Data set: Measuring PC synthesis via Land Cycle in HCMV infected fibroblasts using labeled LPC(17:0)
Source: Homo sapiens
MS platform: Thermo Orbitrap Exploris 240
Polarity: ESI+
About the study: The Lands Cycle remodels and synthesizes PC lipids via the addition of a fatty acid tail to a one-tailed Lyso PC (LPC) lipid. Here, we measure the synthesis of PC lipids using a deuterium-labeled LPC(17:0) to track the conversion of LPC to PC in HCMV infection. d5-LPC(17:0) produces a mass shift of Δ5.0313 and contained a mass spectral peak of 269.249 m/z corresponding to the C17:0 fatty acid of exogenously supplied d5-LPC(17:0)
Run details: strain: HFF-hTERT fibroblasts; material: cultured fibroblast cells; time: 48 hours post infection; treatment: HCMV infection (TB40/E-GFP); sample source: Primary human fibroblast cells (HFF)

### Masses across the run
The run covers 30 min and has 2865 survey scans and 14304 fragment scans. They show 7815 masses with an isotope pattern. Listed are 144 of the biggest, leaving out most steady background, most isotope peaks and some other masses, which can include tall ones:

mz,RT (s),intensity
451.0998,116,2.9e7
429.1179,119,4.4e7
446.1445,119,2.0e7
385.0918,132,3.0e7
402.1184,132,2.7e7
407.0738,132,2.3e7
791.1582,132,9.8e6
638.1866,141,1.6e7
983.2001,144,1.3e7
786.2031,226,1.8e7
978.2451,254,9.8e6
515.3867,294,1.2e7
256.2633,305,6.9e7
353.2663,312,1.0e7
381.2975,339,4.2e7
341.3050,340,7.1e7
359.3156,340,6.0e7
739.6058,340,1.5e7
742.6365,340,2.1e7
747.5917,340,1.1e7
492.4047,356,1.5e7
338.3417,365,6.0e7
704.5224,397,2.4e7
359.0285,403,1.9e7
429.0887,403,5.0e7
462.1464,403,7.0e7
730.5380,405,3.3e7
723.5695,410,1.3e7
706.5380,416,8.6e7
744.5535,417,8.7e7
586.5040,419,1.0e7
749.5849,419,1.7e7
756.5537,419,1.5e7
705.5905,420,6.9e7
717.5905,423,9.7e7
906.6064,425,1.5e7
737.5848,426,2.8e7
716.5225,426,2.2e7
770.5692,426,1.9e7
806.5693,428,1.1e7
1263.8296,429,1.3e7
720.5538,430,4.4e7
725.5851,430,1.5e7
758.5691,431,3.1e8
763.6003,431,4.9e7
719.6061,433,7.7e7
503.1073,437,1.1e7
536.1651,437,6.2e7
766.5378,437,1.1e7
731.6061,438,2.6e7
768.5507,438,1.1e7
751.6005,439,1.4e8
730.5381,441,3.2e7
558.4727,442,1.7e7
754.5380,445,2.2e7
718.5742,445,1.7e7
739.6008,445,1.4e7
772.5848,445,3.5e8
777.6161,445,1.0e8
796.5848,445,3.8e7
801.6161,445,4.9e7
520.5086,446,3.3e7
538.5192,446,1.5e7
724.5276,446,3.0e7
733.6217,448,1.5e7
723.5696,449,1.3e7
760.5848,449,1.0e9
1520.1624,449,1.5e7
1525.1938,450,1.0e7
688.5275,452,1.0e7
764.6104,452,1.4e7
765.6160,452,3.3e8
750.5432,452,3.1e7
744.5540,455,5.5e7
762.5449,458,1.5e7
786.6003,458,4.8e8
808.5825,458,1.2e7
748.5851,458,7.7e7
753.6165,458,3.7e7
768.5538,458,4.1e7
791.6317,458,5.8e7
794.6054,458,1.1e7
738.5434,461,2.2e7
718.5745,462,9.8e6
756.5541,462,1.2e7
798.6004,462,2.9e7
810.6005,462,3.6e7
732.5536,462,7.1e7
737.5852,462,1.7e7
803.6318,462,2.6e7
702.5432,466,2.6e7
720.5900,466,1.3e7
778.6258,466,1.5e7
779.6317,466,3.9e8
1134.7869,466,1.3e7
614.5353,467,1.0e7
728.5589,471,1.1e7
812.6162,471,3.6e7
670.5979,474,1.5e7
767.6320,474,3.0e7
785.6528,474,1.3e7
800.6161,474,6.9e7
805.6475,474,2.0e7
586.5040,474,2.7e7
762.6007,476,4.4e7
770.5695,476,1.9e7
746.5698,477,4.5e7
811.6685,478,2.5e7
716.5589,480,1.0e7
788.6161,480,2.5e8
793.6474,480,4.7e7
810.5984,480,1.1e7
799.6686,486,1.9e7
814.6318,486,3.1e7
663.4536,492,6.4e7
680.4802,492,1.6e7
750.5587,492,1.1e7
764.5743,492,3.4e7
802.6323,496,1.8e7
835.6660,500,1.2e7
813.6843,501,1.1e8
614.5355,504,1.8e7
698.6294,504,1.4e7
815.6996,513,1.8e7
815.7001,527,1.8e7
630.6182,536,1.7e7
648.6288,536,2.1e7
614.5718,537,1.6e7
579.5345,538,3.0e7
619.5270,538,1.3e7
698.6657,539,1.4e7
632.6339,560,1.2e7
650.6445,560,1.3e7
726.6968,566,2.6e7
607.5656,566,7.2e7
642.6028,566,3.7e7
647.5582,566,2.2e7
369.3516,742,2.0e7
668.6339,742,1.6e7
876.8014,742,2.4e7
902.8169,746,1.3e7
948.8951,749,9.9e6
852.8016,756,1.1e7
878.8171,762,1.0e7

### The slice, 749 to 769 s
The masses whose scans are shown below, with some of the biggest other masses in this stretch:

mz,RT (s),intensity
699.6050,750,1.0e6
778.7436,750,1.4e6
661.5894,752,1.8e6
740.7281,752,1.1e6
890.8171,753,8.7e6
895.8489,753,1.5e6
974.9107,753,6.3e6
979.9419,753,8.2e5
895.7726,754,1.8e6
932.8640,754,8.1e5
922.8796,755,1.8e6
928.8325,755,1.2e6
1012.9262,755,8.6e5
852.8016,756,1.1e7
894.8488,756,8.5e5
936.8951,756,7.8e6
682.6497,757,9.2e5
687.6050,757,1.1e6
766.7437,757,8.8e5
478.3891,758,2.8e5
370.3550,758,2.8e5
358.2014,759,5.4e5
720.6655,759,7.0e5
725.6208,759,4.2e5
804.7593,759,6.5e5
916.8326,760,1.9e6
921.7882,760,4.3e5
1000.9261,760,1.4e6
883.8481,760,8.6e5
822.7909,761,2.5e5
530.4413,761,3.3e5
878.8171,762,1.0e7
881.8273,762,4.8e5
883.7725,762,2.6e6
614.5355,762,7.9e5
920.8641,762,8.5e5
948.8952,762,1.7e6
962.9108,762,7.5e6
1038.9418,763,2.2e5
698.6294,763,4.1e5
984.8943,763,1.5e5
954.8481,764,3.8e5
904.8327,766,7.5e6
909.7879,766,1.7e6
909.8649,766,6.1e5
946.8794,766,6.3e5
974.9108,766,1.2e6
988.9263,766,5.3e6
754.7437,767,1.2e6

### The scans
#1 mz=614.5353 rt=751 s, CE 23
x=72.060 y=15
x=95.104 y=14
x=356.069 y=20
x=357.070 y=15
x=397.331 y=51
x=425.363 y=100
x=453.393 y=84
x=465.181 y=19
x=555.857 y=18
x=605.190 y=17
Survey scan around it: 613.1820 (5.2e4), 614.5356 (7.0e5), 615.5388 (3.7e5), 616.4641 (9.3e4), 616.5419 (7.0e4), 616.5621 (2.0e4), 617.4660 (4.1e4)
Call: Tentative composition C36H72NO6+.
Peak assignments: 397.331 = C24H45O4+; 425.363 = C26H49O4+; 453.393 = C28H53O4+

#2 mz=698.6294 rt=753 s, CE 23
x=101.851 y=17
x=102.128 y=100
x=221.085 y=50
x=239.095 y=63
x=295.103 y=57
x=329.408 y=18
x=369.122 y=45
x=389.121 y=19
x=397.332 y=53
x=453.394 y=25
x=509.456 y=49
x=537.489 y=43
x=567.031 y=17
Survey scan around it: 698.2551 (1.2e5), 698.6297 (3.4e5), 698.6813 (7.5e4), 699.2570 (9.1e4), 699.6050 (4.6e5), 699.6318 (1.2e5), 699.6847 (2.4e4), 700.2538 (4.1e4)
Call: The ion is C42H84NO6+.

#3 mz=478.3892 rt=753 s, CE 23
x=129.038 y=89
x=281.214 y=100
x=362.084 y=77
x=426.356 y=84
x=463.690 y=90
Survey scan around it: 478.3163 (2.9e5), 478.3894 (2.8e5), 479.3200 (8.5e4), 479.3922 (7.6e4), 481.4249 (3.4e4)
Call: Tentative composition C29H52NO4+. Much of the strong signal is not assigned to this ion. The spectrum may be mixed.

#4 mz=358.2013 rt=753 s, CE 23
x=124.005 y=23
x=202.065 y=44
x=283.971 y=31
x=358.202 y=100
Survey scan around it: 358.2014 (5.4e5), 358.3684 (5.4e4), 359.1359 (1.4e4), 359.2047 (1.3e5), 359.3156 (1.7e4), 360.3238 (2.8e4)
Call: Tentative composition C21H28NO4+. This scan alone may not settle the call.

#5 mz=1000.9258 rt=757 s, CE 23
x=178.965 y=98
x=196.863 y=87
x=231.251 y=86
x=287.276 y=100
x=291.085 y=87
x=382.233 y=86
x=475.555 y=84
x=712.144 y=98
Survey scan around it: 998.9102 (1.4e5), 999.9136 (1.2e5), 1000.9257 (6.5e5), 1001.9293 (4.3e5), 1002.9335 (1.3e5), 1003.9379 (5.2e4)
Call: Tentative composition C64H122NO6+. This scan alone may not settle the call. Much of the strong signal is not assigned to this ion.

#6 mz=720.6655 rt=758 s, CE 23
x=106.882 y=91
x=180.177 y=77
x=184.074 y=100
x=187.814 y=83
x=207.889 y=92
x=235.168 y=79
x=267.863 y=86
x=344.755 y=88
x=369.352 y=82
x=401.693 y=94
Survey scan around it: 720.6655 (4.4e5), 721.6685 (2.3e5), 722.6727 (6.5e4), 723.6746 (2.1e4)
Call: CE 22:3, C49H82O2, [M+NH4]+; cholesteryl ester by its class-specific fragments.
Peak assignments: 369.352 = C27H45+

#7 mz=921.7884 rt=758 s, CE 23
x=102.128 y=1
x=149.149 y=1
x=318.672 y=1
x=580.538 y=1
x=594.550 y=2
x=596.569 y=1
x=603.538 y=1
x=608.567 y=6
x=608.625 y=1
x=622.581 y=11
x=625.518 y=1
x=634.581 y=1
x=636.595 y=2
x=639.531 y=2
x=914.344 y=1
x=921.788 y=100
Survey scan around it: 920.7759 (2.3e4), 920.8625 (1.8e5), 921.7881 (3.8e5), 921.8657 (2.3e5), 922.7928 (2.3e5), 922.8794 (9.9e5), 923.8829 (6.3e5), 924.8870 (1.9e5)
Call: The ion is C58H106NaO6+. Another ion of the same compound would help confirm this.

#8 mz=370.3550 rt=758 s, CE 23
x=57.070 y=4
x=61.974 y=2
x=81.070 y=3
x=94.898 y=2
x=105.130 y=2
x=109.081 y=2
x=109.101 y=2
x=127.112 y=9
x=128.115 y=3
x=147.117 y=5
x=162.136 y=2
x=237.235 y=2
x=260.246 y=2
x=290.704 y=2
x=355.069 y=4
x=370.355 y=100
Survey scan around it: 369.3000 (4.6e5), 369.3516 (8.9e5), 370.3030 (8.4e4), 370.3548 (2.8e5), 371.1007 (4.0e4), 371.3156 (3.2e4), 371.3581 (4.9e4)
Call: The ion is C27H45+. The selected precursor is its M+1 isotope peak.

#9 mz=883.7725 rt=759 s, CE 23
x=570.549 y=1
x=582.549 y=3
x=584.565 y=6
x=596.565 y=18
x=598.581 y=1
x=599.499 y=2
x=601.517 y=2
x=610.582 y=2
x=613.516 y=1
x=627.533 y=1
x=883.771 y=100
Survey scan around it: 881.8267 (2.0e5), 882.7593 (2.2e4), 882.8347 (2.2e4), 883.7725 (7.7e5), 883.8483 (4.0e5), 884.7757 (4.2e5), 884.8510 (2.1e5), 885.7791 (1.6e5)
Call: Tentative composition C55H104NaO6+.

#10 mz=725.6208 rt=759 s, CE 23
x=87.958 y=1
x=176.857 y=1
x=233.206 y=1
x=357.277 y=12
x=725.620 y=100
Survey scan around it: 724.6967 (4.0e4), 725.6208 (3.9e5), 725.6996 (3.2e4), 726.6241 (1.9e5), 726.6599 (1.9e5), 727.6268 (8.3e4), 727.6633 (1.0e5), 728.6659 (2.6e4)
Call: Comes out with scan 6, and together they fit one molecule, C49H82O2, as [M+NH4]+ there and [M+Na]+ here. A weak lead: CE 22:3, C49H82O2, [M+Na]+. This scan alone may not settle the call.
Peak assignments: 357.277 = C22H38NaO2+; 725.620 = C49H82NaO2+ (precursor)

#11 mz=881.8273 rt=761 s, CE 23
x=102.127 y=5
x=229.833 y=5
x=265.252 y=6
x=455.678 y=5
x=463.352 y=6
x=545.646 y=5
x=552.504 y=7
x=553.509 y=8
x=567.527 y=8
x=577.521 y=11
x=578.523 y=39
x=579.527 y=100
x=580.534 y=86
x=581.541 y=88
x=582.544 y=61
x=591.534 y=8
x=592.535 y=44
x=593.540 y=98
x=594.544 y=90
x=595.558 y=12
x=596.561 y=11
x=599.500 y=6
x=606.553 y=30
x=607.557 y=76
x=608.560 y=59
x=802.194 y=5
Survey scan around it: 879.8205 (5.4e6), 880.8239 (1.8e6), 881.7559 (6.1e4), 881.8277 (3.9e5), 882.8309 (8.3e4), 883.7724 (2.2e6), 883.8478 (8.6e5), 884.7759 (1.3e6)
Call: The ion is C54H109N2O6+. Another ion of the same compound would help confirm this.

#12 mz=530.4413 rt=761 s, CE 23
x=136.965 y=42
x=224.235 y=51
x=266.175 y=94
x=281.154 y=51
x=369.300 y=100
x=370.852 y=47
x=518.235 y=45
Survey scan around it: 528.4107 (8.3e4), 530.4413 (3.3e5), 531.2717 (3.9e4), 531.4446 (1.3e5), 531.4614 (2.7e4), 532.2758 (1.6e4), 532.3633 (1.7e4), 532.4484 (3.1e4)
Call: Tentative composition C30H60NO6+.

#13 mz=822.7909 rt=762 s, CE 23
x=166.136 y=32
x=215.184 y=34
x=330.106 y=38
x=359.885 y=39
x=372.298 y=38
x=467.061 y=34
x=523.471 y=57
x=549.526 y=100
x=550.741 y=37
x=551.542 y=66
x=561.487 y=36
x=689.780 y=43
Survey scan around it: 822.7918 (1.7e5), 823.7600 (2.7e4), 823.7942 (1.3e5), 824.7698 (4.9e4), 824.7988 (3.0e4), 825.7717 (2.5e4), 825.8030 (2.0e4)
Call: The ion is C52H104NO5+.

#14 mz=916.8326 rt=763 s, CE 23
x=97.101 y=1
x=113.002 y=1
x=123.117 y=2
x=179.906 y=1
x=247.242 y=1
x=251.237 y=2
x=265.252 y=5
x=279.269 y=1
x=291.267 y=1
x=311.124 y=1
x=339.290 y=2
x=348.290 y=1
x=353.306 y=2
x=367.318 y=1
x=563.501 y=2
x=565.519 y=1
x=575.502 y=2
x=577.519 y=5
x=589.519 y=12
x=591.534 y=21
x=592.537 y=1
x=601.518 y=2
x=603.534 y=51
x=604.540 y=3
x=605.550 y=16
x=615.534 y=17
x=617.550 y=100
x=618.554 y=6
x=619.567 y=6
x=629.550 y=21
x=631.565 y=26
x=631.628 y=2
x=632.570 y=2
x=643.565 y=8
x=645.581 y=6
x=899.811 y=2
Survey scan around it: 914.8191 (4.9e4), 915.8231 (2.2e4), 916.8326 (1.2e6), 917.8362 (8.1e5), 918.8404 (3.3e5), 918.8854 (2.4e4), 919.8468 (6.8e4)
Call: triacylglycerol; TG 55:3; C58H106O6; [M+NH4]+. Only the total of carbons and double bonds is known.
Peak assignments: 265.252 = C18H33O+; 577.519 = C37H69O4+; 589.519 = C38H69O4+; 591.534 = C38H71O4+; 603.534 = C39H71O4+; 605.550 = C39H73O4+; 615.534 = C40H71O4+; 617.550 = C40H73O4+; 619.567 = C40H75O4+; 629.550 = C41H73O4+; 631.565 = C41H75O4+; 643.565 = C42H75O4+; 645.581 = C42H77O4+

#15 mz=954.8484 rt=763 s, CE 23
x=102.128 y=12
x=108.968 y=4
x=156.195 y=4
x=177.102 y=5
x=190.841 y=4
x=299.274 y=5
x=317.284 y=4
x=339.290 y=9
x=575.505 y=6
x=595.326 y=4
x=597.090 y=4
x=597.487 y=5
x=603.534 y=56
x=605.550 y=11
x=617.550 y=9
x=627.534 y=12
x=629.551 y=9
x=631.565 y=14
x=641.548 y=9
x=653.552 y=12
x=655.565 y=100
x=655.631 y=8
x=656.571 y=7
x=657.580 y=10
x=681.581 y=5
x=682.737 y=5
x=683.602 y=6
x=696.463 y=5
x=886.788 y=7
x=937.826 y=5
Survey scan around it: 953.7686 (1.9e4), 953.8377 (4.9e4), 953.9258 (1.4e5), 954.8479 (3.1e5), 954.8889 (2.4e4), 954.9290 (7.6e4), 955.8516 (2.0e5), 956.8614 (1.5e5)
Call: The ion is C61H112NO6+. Likely class: Glycerolipids.
Peak assignments: 299.274 = C22H35+; 317.284 = C22H37O+; 339.290 = C21H39O3+; 597.487 = C39H65O4+; 603.534 = C39H71O4+; 605.550 = C39H73O4+; 617.550 = C40H73O4+; 627.534 = C41H71O4+; 629.551 = C41H73O4+; 631.565 = C41H75O4+; 655.565 = C43H75O4+; 657.580 = C43H77O4+; 681.581 = C45H77O4+; 886.788 = C56H104NO6+

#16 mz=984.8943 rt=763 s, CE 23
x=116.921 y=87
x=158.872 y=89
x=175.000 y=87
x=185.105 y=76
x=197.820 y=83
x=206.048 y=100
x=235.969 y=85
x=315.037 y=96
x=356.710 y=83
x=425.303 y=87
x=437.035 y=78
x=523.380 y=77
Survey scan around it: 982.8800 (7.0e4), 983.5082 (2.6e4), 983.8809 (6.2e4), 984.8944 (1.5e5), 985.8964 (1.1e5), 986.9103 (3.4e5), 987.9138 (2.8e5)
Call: Tentative composition C63H118NO6+. Much of the strong signal is not assigned to this ion.

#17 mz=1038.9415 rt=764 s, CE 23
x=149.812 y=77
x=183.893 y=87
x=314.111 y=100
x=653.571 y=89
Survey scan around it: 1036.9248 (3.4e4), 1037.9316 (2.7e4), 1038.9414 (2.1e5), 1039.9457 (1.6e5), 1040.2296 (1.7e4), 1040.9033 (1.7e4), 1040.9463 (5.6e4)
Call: Tentative composition C67H124NO6+. This scan alone may not settle the call.

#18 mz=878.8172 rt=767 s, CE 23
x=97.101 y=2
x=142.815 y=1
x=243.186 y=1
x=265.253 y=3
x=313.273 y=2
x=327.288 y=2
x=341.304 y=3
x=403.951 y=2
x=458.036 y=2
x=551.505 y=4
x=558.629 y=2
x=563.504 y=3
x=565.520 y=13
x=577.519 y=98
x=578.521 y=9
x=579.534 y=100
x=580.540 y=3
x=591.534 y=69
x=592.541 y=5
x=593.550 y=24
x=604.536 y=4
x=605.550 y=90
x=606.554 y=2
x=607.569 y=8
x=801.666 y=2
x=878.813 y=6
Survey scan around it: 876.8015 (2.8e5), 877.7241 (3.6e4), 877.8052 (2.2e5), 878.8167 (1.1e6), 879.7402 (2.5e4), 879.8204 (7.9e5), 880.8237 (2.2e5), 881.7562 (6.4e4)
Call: Lipid: TG 52:1 (C55H104O6, [M+NH4]+).
Peak assignments: 565.520 = C36H69O4+; 577.519 = C37H69O4+; 579.534 = C37H71O4+; 591.534 = C38H71O4+; 593.550 = C38H73O4+; 605.550 = C39H73O4+; 878.813 = C55H108NO6+ (precursor)

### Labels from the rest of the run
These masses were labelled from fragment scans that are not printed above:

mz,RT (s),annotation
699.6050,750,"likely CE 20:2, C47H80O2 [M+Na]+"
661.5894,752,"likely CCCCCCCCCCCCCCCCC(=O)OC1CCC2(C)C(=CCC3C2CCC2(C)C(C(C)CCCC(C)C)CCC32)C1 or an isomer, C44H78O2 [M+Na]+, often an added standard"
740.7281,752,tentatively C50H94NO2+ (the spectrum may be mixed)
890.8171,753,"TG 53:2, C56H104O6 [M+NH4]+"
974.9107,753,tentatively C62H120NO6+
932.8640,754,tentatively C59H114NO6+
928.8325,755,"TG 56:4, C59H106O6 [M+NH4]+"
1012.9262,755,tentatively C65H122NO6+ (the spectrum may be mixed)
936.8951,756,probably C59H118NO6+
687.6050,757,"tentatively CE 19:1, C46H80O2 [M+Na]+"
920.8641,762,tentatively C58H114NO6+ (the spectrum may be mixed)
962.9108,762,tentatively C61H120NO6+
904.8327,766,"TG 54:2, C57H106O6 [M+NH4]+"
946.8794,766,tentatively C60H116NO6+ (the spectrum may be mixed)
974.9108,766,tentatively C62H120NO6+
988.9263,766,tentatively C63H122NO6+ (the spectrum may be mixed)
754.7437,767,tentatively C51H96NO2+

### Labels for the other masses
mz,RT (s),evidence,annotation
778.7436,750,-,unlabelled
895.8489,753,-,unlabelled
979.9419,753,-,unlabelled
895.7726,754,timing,probably [M+Na]+ of the molecule that gives 890.8171 (TG 53:2)
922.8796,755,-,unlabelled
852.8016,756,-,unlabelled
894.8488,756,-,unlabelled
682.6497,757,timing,probably [M+NH4]+ of the molecule that gives 687.6050 (tentatively CE 19:1)
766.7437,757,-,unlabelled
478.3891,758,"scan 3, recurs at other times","tentatively C29H52NO4+ (the spectrum may be mixed) (perhaps background, or a peak's tail)"
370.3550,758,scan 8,perhaps an isotope peak of C27H45+
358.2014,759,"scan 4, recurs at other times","tentatively C21H28NO4+ (perhaps background, or a peak's tail)"
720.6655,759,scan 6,"CE 22:3, C49H82O2 [M+NH4]+"
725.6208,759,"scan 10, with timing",probably [M+Na]+ of the molecule that gives 720.6655 (CE 22:3)
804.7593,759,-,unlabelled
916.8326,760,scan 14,"TG 55:3, C58H106O6 [M+NH4]+"
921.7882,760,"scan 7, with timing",probably [M+Na]+ of the molecule that gives 916.8326 (TG 55:3)
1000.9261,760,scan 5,tentatively C64H122NO6+ (the spectrum may be mixed)
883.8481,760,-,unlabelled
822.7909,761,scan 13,probably C52H104NO5+
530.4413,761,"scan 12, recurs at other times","tentatively C30H60NO6+ (perhaps background, or a peak's tail)"
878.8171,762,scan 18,"TG 52:1, C55H104O6 [M+NH4]+"
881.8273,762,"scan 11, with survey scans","probably an isotope peak of 878.8171, and not the ion that its scan alone suggests"
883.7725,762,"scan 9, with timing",probably [M+Na]+ of the molecule that gives 878.8171 (TG 52:1)
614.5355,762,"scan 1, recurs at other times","tentatively C36H72NO6+ (perhaps background, or a peak's tail)"
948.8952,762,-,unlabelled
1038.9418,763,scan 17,tentatively C67H124NO6+
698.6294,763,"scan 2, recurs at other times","probably C42H84NO6+ (perhaps background, or a peak's tail)"
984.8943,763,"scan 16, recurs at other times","tentatively C63H118NO6+ (the spectrum may be mixed) (perhaps background, or a peak's tail)"
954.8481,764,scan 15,C61H112NO6+
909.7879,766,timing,probably [M+Na]+ of the molecule that gives 904.8327 (TG 54:2)
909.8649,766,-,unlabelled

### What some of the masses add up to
- At 753 s, 2 masses probably come from one molecule, TG 53:2 (C56H104O6): 890.8171 [M+NH4]+ and 895.7726 [M+Na]+.
- At 757 s, 2 masses probably come from one molecule, tentatively CE 19:1 (C46H80O2): 687.6050 [M+Na]+ and 682.6497 [M+NH4]+.
- At 759 s, 2 masses probably come from one molecule, CE 22:3 (C49H82O2): 720.6655 [M+NH4]+ and 725.6208 [M+Na]+.
- At 760 s, 2 masses probably come from one molecule, TG 55:3 (C58H106O6): 916.8326 [M+NH4]+ and 921.7882 [M+Na]+.
- At 762 s, 2 masses probably come from one molecule, TG 52:1 (C55H104O6): 878.8171 [M+NH4]+ and 883.7725 [M+Na]+.
- At 766 s, 2 masses probably come from one molecule, TG 54:2 (C57H106O6): 904.8327 [M+NH4]+ and 909.7879 [M+Na]+.